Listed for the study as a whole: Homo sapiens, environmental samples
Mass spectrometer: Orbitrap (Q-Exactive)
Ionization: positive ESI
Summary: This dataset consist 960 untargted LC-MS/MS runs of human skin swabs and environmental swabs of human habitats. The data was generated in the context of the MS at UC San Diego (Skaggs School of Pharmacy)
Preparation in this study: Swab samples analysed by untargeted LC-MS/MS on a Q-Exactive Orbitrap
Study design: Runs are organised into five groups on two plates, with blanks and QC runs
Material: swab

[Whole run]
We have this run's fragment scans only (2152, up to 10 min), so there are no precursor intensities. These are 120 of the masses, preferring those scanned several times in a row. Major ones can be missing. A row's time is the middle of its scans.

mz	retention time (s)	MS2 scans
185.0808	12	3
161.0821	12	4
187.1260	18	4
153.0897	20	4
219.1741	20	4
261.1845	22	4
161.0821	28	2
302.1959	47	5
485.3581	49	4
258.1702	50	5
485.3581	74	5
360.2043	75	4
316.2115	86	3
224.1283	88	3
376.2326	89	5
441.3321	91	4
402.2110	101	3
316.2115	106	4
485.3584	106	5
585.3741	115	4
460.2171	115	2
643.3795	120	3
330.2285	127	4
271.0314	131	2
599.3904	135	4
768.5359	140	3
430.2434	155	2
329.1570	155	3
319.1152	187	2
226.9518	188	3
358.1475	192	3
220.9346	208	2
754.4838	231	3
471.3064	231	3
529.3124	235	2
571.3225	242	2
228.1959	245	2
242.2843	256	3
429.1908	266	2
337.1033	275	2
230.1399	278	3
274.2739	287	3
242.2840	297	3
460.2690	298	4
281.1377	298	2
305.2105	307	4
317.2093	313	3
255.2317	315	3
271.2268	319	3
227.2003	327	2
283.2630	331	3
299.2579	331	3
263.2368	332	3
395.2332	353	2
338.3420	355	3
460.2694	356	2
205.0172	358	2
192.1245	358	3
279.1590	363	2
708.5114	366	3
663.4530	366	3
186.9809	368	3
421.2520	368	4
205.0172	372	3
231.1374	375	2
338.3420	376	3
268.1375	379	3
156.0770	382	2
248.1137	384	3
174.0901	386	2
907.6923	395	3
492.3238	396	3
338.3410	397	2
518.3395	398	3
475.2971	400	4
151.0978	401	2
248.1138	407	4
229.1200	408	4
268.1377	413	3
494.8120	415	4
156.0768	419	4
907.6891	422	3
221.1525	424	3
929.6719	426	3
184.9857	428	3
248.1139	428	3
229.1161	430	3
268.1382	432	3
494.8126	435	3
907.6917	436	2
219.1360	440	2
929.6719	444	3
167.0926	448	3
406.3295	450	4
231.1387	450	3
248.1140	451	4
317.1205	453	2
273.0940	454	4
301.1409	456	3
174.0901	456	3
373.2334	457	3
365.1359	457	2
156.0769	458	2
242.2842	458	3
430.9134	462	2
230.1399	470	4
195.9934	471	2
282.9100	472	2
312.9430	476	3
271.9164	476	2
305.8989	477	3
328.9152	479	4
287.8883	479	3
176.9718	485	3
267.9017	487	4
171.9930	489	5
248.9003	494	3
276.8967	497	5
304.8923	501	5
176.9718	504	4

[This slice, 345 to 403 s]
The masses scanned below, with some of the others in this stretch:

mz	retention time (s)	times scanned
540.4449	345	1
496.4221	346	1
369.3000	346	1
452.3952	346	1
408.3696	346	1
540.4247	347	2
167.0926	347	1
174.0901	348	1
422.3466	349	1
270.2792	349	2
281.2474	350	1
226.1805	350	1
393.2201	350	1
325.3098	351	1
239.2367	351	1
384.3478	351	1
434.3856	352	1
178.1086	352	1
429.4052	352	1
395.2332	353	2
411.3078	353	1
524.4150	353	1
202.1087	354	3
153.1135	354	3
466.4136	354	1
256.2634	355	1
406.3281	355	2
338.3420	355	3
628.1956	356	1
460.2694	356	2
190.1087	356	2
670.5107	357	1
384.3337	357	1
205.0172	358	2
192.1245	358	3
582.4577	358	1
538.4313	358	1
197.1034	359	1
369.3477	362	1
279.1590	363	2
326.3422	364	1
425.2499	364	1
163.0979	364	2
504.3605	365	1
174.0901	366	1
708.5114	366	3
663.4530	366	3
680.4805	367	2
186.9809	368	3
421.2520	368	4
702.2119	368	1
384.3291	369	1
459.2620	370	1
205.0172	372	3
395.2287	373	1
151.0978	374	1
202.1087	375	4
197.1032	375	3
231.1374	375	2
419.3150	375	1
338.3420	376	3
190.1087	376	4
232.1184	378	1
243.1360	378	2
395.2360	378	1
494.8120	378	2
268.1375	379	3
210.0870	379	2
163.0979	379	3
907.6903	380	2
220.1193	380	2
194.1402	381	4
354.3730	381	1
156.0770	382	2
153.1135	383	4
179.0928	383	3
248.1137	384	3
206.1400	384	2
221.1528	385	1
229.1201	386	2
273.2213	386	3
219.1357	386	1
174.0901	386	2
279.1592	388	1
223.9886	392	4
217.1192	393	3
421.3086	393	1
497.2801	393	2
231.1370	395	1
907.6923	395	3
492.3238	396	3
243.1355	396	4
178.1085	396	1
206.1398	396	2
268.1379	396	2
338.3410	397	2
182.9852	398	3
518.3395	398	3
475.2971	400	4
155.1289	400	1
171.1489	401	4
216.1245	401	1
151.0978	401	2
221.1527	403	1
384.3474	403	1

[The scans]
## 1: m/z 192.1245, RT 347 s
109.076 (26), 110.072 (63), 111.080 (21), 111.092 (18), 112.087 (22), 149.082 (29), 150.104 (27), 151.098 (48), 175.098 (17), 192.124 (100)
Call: The ion is C9H14N5+. Confidence 0.96.
Assigned peaks: 192.124 = C9H14N5+ precursor; 175.098 = C9H11N4+ (NH3 lost); 151.098 = C7H11N4+ (C2H3N lost); 149.082 = C7H9N4+ (C2H5N lost); 112.087 = C5H10N3+ (C4H4N2 lost); 111.092 = C6H11N2+ (C3H3N3 lost); 110.072 = C5H8N3+ (C4H6N2 lost); 109.076 = C6H9N2+ (C3H5N3 lost)

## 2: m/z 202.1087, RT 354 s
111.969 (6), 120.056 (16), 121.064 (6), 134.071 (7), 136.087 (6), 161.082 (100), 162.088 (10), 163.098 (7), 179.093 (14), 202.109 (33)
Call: The ion is C10H12N5+. Confidence 0.99.
Assigned peaks: 202.109 = C10H12N5+ precursor; 163.098 = C8H11N4+ (C2HN lost); 161.082 = C8H9N4+ (C2H3N lost); 136.087 = C7H10N3+ (C3H2N2 lost); 134.071 = C7H8N3+ (C3H4N2 lost); 120.056 = C6H6N3+ (C4H6N2 lost)

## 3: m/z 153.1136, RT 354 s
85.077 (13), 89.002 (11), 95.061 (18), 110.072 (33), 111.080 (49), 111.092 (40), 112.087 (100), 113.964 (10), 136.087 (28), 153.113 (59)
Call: The ion is C7H13N4+. Confidence 1.00.
Assigned peaks: 153.113 = C7H13N4+ precursor; 136.087 = C7H10N3+ (NH3 lost); 112.087 = C5H10N3+ (C2H3N lost); 111.092 = C6H11N2+ (CH2N2 lost); 110.072 = C5H8N3+ (C2H5N lost); 95.061 = C5H7N2+ (C2H6N2 lost); 85.077 = C4H9N2+ (C3H4N2 lost)

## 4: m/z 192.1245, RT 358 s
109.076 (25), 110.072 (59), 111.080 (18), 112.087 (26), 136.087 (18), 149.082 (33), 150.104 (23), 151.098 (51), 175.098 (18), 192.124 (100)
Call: The ion is C9H14N5+. Confidence 0.96.
Assigned peaks: 192.124 = C9H14N5+ precursor; 175.098 = C9H11N4+ (NH3 lost); 151.098 = C7H11N4+ (C2H3N lost); 149.082 = C7H9N4+ (C2H5N lost); 136.087 = C7H10N3+ (C2H4N2 lost); 112.087 = C5H10N3+ (C4H4N2 lost); 110.072 = C5H8N3+ (C4H6N2 lost); 109.076 = C6H9N2+ (C3H5N3 lost)

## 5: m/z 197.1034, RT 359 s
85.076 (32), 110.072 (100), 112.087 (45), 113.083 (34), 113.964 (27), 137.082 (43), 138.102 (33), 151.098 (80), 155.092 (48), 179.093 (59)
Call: C8H13N4O2+; most likely C8H12N4O2 as [M+H]+. No structure assigned. Confidence 0.84.
Ranked candidates for C8H12N4O2 [M+H]+: 2-acetamido-3-(1H-imidazol-5-yl)propanamide, CC(=O)NC(Cc1cnc[nH]1)C(N)=O (9%); N-acetyl-2-amino-3-(1H-imidazol-5-yl)propanamide, CC(=O)NC(=O)C(N)Cc1cnc[nH]1 (6%); CC(=N)NC(Cc1cnc[nH]1)C(=O)O (in silico) (3%); not listed (82%)
Assigned peaks: 179.093 = C8H11N4O+ (H2O lost); 155.092 = C6H11N4O+ (C2H2O lost); 151.098 = C7H11N4+ (CH2O2 lost); 138.102 = C7H12N3+ (CHNO2 lost); 137.082 = C6H9N4+ (C2H4O2 lost); 113.083 = C4H9N4+ (C4H4O2 lost); 112.087 = C5H10N3+ (C3H3NO2 lost); 110.072 = C5H8N3+ (C3H5NO2 lost); 85.076 = C4H9N2+

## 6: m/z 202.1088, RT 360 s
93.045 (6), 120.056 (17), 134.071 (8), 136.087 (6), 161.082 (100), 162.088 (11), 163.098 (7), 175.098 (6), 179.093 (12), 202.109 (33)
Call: The ion is C10H12N5+. Confidence 0.99.
Assigned peaks: 202.109 = C10H12N5+ precursor; 175.098 = C9H11N4+ (HCN lost); 163.098 = C8H11N4+ (C2HN lost); 161.082 = C8H9N4+ (C2H3N lost); 136.087 = C7H10N3+ (C3H2N2 lost); 134.071 = C7H8N3+ (C3H4N2 lost); 120.056 = C6H6N3+ (C4H6N2 lost); 93.045 = C5H5N2+

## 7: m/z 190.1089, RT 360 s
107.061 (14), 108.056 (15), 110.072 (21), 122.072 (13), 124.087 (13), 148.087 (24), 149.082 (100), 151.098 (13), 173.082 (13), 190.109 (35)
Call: The ion is C9H12N5+. Confidence 0.97.
Assigned peaks: 190.109 = C9H12N5+ precursor; 173.082 = C9H9N4+ (NH3 lost); 151.098 = C7H11N4+ (C2HN lost); 149.082 = C7H9N4+ (C2H3N lost); 148.087 = C8H10N3+ (CH2N2 lost); 124.087 = C6H10N3+ (C3H2N2 lost); 122.072 = C6H8N3+ (C3H4N2 lost); 110.072 = C5H8N3+ (C4H4N2 lost); 108.056 = C5H6N3+ (C4H6N2 lost); 107.061 = C6H7N2+ (C3H5N3 lost)

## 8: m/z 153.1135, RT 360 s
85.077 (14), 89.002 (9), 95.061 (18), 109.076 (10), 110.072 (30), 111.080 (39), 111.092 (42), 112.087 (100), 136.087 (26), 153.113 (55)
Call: The ion is C7H13N4+. Confidence 1.00.
Assigned peaks: 153.113 = C7H13N4+ precursor; 136.087 = C7H10N3+ (NH3 lost); 112.087 = C5H10N3+ (C2H3N lost); 111.092 = C6H11N2+ (CH2N2 lost); 110.072 = C5H8N3+ (C2H5N lost); 109.076 = C6H9N2+ (CH4N2 lost); 95.061 = C5H7N2+ (C2H6N2 lost); 85.077 = C4H9N2+ (C3H4N2 lost)

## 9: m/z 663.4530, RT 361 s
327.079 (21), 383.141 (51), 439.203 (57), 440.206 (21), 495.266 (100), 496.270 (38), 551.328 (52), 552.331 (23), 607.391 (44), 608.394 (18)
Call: [M+H]+ of Tris(2,4-di-tert-butylphenyl)phosphate (C42H63O4P); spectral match. CC(C)(C)c1ccc(OP(=O)(Oc2ccc(C(C)(C)C)cc2C(C)(C)C)Oc2ccc(C(C)(C)C)cc2C(C)(C)C)c(C(C)(C)C)c1.
Assigned peaks: 607.391 = C38H56O4P+ (C4H8 lost); 551.328 = C34H48O4P+; 495.266 = C30H40O4P+; 439.203 = C26H32O4P+; 383.141 = C22H24O4P+; 327.079 = C18H16O4P+

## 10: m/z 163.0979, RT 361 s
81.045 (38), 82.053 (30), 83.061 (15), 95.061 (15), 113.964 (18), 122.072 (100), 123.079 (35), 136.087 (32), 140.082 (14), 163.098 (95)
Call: The ion is C8H11N4+. Confidence 1.00.
Assigned peaks: 163.098 = C8H11N4+ precursor; 136.087 = C7H10N3+ (HCN lost); 123.079 = C6H9N3+•; 122.072 = C6H8N3+ (C2H3N lost); 95.061 = C5H7N2+ (C3H4N2 lost); 83.061 = C4H7N2+ (C4H4N2 lost); 81.045 = C4H5N2+ (C4H6N2 lost)

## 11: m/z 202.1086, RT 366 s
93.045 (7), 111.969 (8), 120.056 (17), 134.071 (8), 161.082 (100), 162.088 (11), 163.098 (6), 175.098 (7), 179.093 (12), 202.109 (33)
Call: The ion is C10H12N5+. Confidence 0.99.
Assigned peaks: 202.109 = C10H12N5+ precursor; 175.098 = C9H11N4+ (HCN lost); 163.098 = C8H11N4+ (C2HN lost); 161.082 = C8H9N4+ (C2H3N lost); 134.071 = C7H8N3+ (C3H4N2 lost); 120.056 = C6H6N3+ (C4H6N2 lost); 93.045 = C5H5N2+

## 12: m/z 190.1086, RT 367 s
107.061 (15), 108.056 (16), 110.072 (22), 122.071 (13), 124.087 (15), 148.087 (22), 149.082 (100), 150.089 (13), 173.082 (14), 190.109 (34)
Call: The ion is C9H12N5+. Confidence 0.97.
Assigned peaks: 190.109 = C9H12N5+ precursor; 173.082 = C9H9N4+ (NH3 lost); 149.082 = C7H9N4+ (C2H3N lost); 148.087 = C8H10N3+ (CH2N2 lost); 124.087 = C6H10N3+ (C3H2N2 lost); 122.071 = C6H8N3+ (C3H4N2 lost); 110.072 = C5H8N3+ (C4H4N2 lost); 108.056 = C5H6N3+ (C4H6N2 lost); 107.061 = C6H7N2+ (C3H5N3 lost)

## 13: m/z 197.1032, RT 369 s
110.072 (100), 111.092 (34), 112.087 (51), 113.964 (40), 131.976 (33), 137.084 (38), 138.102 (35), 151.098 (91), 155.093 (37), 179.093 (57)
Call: C8H13N4O2+; most likely C8H12N4O2 as [M+H]+. No structure assigned. Confidence 0.84.
Ranked candidates for C8H12N4O2 [M+H]+: 2-acetamido-3-(1H-imidazol-5-yl)propanamide, CC(=O)NC(Cc1cnc[nH]1)C(N)=O (9%); N-acetyl-2-amino-3-(1H-imidazol-5-yl)propanamide, CC(=O)NC(=O)C(N)Cc1cnc[nH]1 (6%); CC(=N)NC(Cc1cnc[nH]1)C(=O)O (in silico) (3%); not listed (82%)
Assigned peaks: 179.093 = C8H11N4O+ (H2O lost); 155.093 = C6H11N4O+ (C2H2O lost); 151.098 = C7H11N4+ (CH2O2 lost); 138.102 = C7H12N3+ (CHNO2 lost); 112.087 = C5H10N3+ (C3H3NO2 lost); 111.092 = C6H11N2+ (C2H2N2O2 lost); 110.072 = C5H8N3+ (C3H5NO2 lost)

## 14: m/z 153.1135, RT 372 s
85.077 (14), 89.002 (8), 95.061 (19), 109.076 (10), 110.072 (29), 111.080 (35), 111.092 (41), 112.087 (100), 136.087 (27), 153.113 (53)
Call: The ion is C7H13N4+. Confidence 1.00.
Assigned peaks: 153.113 = C7H13N4+ precursor; 136.087 = C7H10N3+ (NH3 lost); 112.087 = C5H10N3+ (C2H3N lost); 111.092 = C6H11N2+ (CH2N2 lost); 110.072 = C5H8N3+ (C2H5N lost); 109.076 = C6H9N2+ (CH4N2 lost); 95.061 = C5H7N2+ (C2H6N2 lost); 85.077 = C4H9N2+ (C3H4N2 lost)

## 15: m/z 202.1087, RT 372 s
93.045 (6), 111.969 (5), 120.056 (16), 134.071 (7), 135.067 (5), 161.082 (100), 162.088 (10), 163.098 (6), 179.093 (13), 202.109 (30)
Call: The ion is C10H12N5+. Confidence 0.99.
Assigned peaks: 202.109 = C10H12N5+ precursor; 163.098 = C8H11N4+ (C2HN lost); 161.082 = C8H9N4+ (C2H3N lost); 135.067 = C6H7N4+ (C4H5N lost); 134.071 = C7H8N3+ (C3H4N2 lost); 120.056 = C6H6N3+ (C4H6N2 lost); 93.045 = C5H5N2+

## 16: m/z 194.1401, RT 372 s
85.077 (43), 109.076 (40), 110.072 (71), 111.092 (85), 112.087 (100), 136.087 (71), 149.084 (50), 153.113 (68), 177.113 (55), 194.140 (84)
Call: The ion is C9H16N5+. Confidence 0.99.
Assigned peaks: 194.140 = C9H16N5+ precursor; 153.113 = C7H13N4+ (C2H3N lost); 136.087 = C7H10N3+ (C2H6N2 lost); 112.087 = C5H10N3+ (C4H6N2 lost); 111.092 = C6H11N2+ (C3H5N3 lost); 110.072 = C5H8N3+ (C4H8N2 lost); 109.076 = C6H9N2+ (C3H7N3 lost); 85.077 = C4H9N2+

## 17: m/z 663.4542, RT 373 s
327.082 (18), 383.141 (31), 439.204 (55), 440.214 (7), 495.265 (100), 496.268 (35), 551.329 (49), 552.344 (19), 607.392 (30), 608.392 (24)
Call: Neutral formula C42H63O4P ([M+H]+); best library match Tris(2,4-di-tert-butylphenyl)phosphate, SMILES CC(C)(C)c1ccc(OP(=O)(Oc2ccc(C(C)(C)C)cc2C(C)(C)C)Oc2ccc(C(C)(C)C)cc2C(C)(C)C)c(C(C)(C)C)c1.
Assigned peaks: 607.392 = C38H56O4P+ (C4H8 lost); 551.329 = C34H48O4P+; 495.265 = C30H40O4P+; 439.204 = C26H32O4P+; 383.141 = C22H24O4P+

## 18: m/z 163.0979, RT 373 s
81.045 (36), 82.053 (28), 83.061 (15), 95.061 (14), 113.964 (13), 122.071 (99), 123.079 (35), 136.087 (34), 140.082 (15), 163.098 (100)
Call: The ion is C8H11N4+. Confidence 1.00.
Assigned peaks: 163.098 = C8H11N4+ precursor; 136.087 = C7H10N3+ (HCN lost); 123.079 = C6H9N3+•; 122.071 = C6H8N3+ (C2H3N lost); 95.061 = C5H7N2+ (C3H4N2 lost); 83.061 = C4H7N2+ (C4H4N2 lost); 81.045 = C4H5N2+ (C4H6N2 lost)

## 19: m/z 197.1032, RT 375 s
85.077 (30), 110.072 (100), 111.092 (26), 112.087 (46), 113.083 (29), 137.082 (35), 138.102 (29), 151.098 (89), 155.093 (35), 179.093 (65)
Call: C8H13N4O2+; most likely C8H12N4O2 as [M+H]+. No structure assigned. Confidence 0.84.
Ranked candidates for C8H12N4O2 [M+H]+: 2-acetamido-3-(1H-imidazol-5-yl)propanamide, CC(=O)NC(Cc1cnc[nH]1)C(N)=O (9%); N-acetyl-2-amino-3-(1H-imidazol-5-yl)propanamide, CC(=O)NC(=O)C(N)Cc1cnc[nH]1 (6%); CC(=N)NC(Cc1cnc[nH]1)C(=O)O (in silico) (3%); not listed (82%)
Assigned peaks: 179.093 = C8H11N4O+ (H2O lost); 155.093 = C6H11N4O+ (C2H2O lost); 151.098 = C7H11N4+ (CH2O2 lost); 138.102 = C7H12N3+ (CHNO2 lost); 137.082 = C6H9N4+ (C2H4O2 lost); 113.083 = C4H9N4+ (C4H4O2 lost); 112.087 = C5H10N3+ (C3H3NO2 lost); 111.092 = C6H11N2+ (C2H2N2O2 lost); 110.072 = C5H8N3+ (C3H5NO2 lost); 85.077 = C4H9N2+

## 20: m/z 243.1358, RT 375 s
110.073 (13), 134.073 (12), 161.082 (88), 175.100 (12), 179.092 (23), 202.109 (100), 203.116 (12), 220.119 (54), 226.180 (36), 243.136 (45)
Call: The ion is C12H15N6+. Another ion of the same compound would help confirm this. Confidence 0.96.
Assigned peaks: 243.136 = C12H15N6+ precursor; 203.116 = C10H13N5+•; 202.109 = C10H12N5+ (C2H3N lost); 161.082 = C8H9N4+ (C4H6N2 lost)

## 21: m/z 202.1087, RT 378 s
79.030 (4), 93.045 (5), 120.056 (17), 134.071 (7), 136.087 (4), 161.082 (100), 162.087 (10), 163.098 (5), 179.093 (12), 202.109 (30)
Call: The ion is C10H12N5+. Confidence 0.99.
Assigned peaks: 202.109 = C10H12N5+ precursor; 163.098 = C8H11N4+ (C2HN lost); 161.082 = C8H9N4+ (C2H3N lost); 136.087 = C7H10N3+ (C3H2N2 lost); 134.071 = C7H8N3+ (C3H4N2 lost); 120.056 = C6H6N3+ (C4H6N2 lost); 93.045 = C5H5N2+; 79.030 = C4H3N2+

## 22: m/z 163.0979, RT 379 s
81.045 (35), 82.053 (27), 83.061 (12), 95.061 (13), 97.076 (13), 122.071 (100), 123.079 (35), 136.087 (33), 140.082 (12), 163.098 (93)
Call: The ion is C8H11N4+. Confidence 1.00.
Assigned peaks: 163.098 = C8H11N4+ precursor; 136.087 = C7H10N3+ (HCN lost); 123.079 = C6H9N3+•; 122.071 = C6H8N3+ (C2H3N lost); 97.076 = C5H9N2+ (C3H2N2 lost); 95.061 = C5H7N2+ (C3H4N2 lost); 83.061 = C4H7N2+ (C4H4N2 lost); 81.045 = C4H5N2+ (C4H6N2 lost)

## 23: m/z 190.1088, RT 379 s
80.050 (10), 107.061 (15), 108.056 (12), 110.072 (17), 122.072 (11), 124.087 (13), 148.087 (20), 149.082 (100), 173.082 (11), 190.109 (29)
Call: The ion is C9H12N5+. Confidence 0.97.
Assigned peaks: 190.109 = C9H12N5+ precursor; 173.082 = C9H9N4+ (NH3 lost); 149.082 = C7H9N4+ (C2H3N lost); 148.087 = C8H10N3+ (CH2N2 lost); 124.087 = C6H10N3+ (C3H2N2 lost); 122.072 = C6H8N3+ (C3H4N2 lost); 110.072 = C5H8N3+ (C4H4N2 lost); 108.056 = C5H6N3+ (C4H6N2 lost); 107.061 = C6H7N2+ (C3H5N3 lost); 80.050 = C5H6N+

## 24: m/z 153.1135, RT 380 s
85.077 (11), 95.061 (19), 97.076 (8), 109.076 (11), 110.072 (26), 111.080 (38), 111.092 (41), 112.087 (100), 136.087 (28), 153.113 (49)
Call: The ion is C7H13N4+. Confidence 1.00.
Assigned peaks: 153.113 = C7H13N4+ precursor; 136.087 = C7H10N3+ (NH3 lost); 112.087 = C5H10N3+ (C2H3N lost); 111.092 = C6H11N2+ (CH2N2 lost); 110.072 = C5H8N3+ (C2H5N lost); 109.076 = C6H9N2+ (CH4N2 lost); 97.076 = C5H9N2+ (C2H4N2 lost); 95.061 = C5H7N2+ (C2H6N2 lost); 85.077 = C4H9N2+ (C3H4N2 lost)

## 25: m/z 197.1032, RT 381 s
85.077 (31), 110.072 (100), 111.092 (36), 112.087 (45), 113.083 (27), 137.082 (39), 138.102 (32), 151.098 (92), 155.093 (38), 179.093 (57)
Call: C8H13N4O2+; most likely C8H12N4O2 as [M+H]+. No structure assigned. Confidence 0.84.
Ranked candidates for C8H12N4O2 [M+H]+: 2-acetamido-3-(1H-imidazol-5-yl)propanamide, CC(=O)NC(Cc1cnc[nH]1)C(N)=O (9%); N-acetyl-2-amino-3-(1H-imidazol-5-yl)propanamide, CC(=O)NC(=O)C(N)Cc1cnc[nH]1 (6%); CC(=N)NC(Cc1cnc[nH]1)C(=O)O (in silico) (3%); not listed (82%)
Assigned peaks: 179.093 = C8H11N4O+ (H2O lost); 155.093 = C6H11N4O+ (C2H2O lost); 151.098 = C7H11N4+ (CH2O2 lost); 138.102 = C7H12N3+ (CHNO2 lost); 137.082 = C6H9N4+ (C2H4O2 lost); 113.083 = C4H9N4+ (C4H4O2 lost); 112.087 = C5H10N3+ (C3H3NO2 lost); 111.092 = C6H11N2+ (C2H2N2O2 lost); 110.072 = C5H8N3+ (C3H5NO2 lost); 85.077 = C4H9N2+

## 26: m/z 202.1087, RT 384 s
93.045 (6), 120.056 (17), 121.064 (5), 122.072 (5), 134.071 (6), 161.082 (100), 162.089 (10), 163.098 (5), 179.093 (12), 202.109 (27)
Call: The ion is C10H12N5+. Confidence 0.99.
Assigned peaks: 202.109 = C10H12N5+ precursor; 163.098 = C8H11N4+ (C2HN lost); 161.082 = C8H9N4+ (C2H3N lost); 134.071 = C7H8N3+ (C3H4N2 lost); 122.072 = C6H8N3+ (C4H4N2 lost); 120.056 = C6H6N3+ (C4H6N2 lost); 93.045 = C5H5N2+

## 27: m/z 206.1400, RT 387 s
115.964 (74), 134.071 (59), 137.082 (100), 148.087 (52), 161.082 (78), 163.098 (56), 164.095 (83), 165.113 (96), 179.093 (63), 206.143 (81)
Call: Mass differences fit C2H7N to 161.082. Low-mass fragments fit 148.087 C8H10N3+, 137.082 C6H9N4+, 134.071 C7H8N3+.

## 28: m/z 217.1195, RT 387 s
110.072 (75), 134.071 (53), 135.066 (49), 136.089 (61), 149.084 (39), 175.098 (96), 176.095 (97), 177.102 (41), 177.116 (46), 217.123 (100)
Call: Low-mass fragments fit 134.071 C7H8N3+, 110.072 C5H8N3+. Possible markers: 110.072 (histidine immonium).

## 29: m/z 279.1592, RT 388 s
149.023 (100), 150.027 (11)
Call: C16H23O4+; most likely C16H22O4 as [M+H]+. No structure assigned. Confidence 0.98.
Assigned peaks: 149.023 = C8H5O3+

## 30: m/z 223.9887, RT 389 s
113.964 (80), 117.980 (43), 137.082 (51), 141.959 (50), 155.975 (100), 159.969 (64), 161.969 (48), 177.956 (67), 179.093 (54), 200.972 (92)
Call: Reads as inorganic or metal-containing ion. A better scan would help confirm this. Confidence 0.78.

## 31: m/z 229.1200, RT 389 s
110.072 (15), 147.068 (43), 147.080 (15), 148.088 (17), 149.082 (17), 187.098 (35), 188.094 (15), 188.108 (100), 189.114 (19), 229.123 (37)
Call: Best ion formula, uncertain: C11H13N6+. This spectrum alone may not be enough to confirm it.

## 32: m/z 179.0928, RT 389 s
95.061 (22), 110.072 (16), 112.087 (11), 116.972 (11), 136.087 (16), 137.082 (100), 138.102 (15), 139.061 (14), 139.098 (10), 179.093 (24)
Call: C8H11N4O+; most likely C8H10N4O as [M+H]+. No structure assigned. Confidence 0.83.
Assigned peaks: 179.093 = C8H11N4O+ precursor; 139.061 = C5H7N4O+ (C3H4 lost); 137.082 = C6H9N4+ (C2H2O lost); 136.087 = C7H10N3+ (HNCO lost); 112.087 = C5H10N3+ (C3HNO lost); 110.072 = C5H8N3+ (C3H3NO lost); 95.061 = C5H7N2+ (C3H4N2O lost)

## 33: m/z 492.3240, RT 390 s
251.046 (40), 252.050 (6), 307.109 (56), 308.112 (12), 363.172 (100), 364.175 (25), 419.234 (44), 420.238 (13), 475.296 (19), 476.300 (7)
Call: [M+NH4]+ of C28H43O4P; best candidate, uncertain: bis(2,4-ditert-butylphenyl) hydrogen phosphate, CC(C)(C)c1ccc(OP(=O)(O)Oc2ccc(C(C)(C)C)cc2C(C)(C)C)c(C(C)(C)C)c1. Confidence 0.64.
Ranked candidates for C28H43O4P [M+NH4]+: bis(2,4-ditert-butylphenyl) hydrogen phosphate, CC(C)(C)c1ccc(OP(=O)(O)Oc2ccc(C(C)(C)C)cc2C(C)(C)C)c(C(C)(C)C)c1 (64%); bis(2,6-ditert-butylphenyl) hydrogen phosphate, CC(C)(C)c1cccc(C(C)(C)C)c1OP(=O)(O)Oc1c(C(C)(C)C)cccc1C(C)(C)C (4%); bis(3,5-ditert-butylphenyl) hydrogen phosphate, CC(C)(C)c1cc(OP(=O)(O)Oc2cc(C(C)(C)C)cc(C(C)(C)C)c2)cc(C(C)(C)C)c1 (3%); not listed (29%)
Assigned peaks: 475.296 = C28H44O4P+ (NH3 lost); 419.234 = C24H36O4P+ (C4H11N lost); 363.172 = C20H28O4P+; 307.109 = C16H20O4P+; 251.046 = C12H12O4P+

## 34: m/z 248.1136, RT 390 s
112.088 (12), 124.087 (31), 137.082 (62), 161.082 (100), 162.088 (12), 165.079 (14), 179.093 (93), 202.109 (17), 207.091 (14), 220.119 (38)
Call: Mass differences fit CO to 220.119, CH2O2 to 202.109. Tentative formulas, best first: C11H14N5O2+ 0.52. The first would be C11H13N5O2 as [M+H]+. Assuming C11H14N5O2+: fragments: 220.119 C10H14N5O+, 202.109 C10H12N5+, 179.093 C8H11N4O+, 161.082 C8H9N4+, 137.082 C6H9N4+, 124.087 C6H10N3+.

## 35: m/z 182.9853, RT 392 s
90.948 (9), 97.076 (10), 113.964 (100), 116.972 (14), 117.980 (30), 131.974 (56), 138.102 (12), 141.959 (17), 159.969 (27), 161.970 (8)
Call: Reads as inorganic or metal-containing ion. Confidence 0.80.

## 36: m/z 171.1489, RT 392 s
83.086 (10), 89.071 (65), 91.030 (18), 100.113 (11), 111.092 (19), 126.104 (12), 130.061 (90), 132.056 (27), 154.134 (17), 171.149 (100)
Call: Best ion formula, uncertain: C9H19N2O+. A better scan would help confirm this.

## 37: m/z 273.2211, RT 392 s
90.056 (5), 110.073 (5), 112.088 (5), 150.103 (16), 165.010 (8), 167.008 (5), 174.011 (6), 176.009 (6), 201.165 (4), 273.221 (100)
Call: Best ion formula, uncertain: C19H29O+. A better scan would help confirm this.

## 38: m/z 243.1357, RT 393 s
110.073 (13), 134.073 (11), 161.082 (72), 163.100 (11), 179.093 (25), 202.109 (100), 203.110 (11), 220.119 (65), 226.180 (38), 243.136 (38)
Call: The ion is C12H15N6+. Another ion of the same compound would help confirm this.

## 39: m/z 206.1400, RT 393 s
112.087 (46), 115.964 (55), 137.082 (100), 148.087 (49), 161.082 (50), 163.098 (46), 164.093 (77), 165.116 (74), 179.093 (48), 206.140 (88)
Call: Best ion formula, uncertain: C10H16N5+. Confidence 0.68.
Assigned peaks: 206.140 = C10H16N5+ precursor; 164.093 = C7H10N5+ (C3H6 lost); 163.098 = C8H11N4+ (C2H5N lost); 161.082 = C8H9N4+ (C2H7N lost); 148.087 = C8H10N3+ (C2H6N2 lost); 137.082 = C6H9N4+ (C4H7N lost); 112.087 = C5H10N3+ (C5H6N2 lost)

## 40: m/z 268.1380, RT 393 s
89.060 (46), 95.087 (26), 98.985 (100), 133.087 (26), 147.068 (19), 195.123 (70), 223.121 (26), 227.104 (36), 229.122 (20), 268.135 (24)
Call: Low-mass fragments fit 89.060 C4H9O2+. Possible markers: 89.060 (polyethylene glycol unit).

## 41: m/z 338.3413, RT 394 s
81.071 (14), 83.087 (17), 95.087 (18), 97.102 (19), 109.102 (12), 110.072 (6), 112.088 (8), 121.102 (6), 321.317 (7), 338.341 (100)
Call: The ion is C22H44NO+.

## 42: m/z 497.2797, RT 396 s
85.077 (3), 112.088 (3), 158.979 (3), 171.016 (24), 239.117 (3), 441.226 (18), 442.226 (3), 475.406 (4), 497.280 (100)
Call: Comes out with scan 33, and the two masses fit one molecule, C28H43O4P, as [M+NH4]+ there and [M+Na]+ here. That would make the ion C28H43NaO4P+.

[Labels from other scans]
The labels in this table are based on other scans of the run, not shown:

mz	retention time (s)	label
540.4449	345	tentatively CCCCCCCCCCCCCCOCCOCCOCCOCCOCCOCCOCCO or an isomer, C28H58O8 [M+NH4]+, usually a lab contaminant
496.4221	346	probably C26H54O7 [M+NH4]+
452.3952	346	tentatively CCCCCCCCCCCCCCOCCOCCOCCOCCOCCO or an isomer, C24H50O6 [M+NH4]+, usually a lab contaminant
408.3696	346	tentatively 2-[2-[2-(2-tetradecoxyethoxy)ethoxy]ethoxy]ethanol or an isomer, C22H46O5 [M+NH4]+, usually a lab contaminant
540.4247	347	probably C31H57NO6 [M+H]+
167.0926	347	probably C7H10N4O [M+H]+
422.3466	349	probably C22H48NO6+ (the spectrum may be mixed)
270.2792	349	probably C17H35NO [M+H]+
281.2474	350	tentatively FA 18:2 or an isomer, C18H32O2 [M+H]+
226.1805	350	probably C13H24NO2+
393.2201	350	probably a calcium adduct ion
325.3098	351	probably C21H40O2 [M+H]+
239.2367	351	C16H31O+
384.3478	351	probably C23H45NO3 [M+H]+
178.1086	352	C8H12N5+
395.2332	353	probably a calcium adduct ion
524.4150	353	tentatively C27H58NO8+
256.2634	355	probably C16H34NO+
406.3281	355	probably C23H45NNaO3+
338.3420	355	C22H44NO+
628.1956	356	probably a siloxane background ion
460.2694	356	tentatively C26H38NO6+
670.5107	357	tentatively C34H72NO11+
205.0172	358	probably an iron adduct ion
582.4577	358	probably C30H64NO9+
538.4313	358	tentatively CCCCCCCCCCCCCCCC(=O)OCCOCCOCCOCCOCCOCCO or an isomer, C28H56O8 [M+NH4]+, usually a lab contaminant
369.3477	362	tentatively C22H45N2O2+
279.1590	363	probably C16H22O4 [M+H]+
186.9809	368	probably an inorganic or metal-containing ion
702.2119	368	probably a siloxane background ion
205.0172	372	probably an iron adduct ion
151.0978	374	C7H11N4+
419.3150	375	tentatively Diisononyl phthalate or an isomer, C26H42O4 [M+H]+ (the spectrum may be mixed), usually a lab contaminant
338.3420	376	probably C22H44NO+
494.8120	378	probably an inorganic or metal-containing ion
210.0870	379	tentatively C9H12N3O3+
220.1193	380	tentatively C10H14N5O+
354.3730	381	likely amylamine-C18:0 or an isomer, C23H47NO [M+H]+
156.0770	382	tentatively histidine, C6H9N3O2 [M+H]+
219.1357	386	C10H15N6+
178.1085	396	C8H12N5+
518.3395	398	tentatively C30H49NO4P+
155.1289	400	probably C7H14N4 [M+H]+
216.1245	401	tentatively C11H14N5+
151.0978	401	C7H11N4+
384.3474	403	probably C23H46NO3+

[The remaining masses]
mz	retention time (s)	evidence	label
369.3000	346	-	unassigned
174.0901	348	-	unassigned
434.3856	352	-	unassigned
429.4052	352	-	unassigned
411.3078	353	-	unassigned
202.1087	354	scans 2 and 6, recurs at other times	C10H12N5+ (perhaps background, or a peak's tail)
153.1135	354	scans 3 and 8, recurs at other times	C7H13N4+ (perhaps background, or a peak's tail)
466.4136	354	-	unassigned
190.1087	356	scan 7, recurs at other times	C9H12N5+ (perhaps background, or a peak's tail)
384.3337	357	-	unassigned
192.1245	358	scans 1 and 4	C9H14N5+
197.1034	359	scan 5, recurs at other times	probably C8H12N4O2 [M+H]+ (perhaps background, or a peak's tail)
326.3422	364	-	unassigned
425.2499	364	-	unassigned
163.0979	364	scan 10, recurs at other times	C8H11N4+ (perhaps background, or a peak's tail)
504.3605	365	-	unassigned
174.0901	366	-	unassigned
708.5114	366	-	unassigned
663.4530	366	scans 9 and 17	putatively Tris(2,4-di-tert-butylphenyl)phosphate, C42H63O4P [M+H]+, usually a lab contaminant
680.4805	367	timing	probably [M+NH4]+ of the molecule that gives 663.4530 (putatively Tris(2,4-di-tert-butylphenyl)phosphate), usually a lab contaminant
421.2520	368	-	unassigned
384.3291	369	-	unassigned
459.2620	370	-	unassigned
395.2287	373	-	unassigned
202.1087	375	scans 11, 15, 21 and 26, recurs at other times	C10H12N5+ (perhaps background, or a peak's tail)
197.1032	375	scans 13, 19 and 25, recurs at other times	probably C8H12N4O2 [M+H]+ (perhaps background, or a peak's tail)
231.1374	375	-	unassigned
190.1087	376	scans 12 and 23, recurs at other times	C9H12N5+ (perhaps background, or a peak's tail)
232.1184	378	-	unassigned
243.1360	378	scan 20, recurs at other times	probably C12H15N6+ (perhaps background, or a peak's tail)
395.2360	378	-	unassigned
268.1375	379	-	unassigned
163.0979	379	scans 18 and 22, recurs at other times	C8H11N4+ (perhaps background, or a peak's tail)
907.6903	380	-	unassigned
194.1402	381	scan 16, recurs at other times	C9H16N5+ (perhaps background, or a peak's tail)
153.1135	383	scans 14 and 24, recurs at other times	C7H13N4+ (perhaps background, or a peak's tail)
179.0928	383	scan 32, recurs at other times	probably C8H10N4O [M+H]+ (perhaps background, or a peak's tail)
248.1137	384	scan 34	unassigned
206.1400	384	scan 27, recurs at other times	unassigned (perhaps background, or a peak's tail)
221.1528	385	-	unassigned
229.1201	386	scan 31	tentatively C11H13N6+
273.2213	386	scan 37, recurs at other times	tentatively C19H29O+ (perhaps background, or a peak's tail)
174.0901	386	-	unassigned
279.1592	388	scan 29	probably C16H22O4 [M+H]+
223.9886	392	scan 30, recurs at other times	probably an inorganic or metal-containing ion (perhaps background, or a peak's tail)
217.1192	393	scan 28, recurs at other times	unassigned (perhaps background, or a peak's tail)
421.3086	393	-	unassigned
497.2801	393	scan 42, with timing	probably [M+Na]+ of the molecule that gives 492.3238 (C28H43O4P), usually a lab contaminant
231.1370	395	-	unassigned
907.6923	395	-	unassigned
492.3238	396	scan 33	tentatively bis(2,4-ditert-butylphenyl) hydrogen phosphate, C28H43O4P [M+NH4]+, usually a lab contaminant
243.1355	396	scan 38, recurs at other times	probably C12H15N6+ (perhaps background, or a peak's tail)
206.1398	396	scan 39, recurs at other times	tentatively C10H16N5+ (perhaps background, or a peak's tail)
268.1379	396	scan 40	unassigned
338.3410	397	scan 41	probably C22H44NO+
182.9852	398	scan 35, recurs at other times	probably an inorganic or metal-containing ion (perhaps background, or a peak's tail)
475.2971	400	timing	probably [M+H]+ of the molecule that gives 492.3238 (C28H43O4P), usually a lab contaminant
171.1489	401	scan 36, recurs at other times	tentatively C9H19N2O+ (perhaps background, or a peak's tail)
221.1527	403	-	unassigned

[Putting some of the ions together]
- At 366 s, 2 masses probably come from one molecule, putatively Tris(2,4-di-tert-butylphenyl)phosphate (C42H63O4P), usually a lab contaminant: 663.4530 [M+H]+ and 680.4805 [M+NH4]+.
- At 396 s, 3 masses probably come from one molecule, tentatively bis(2,4-ditert-butylphenyl) hydrogen phosphate (C28H43O4P), usually a lab contaminant: 492.3238 [M+NH4]+, 475.2971 [M+H]+ and 497.2801 [M+Na]+.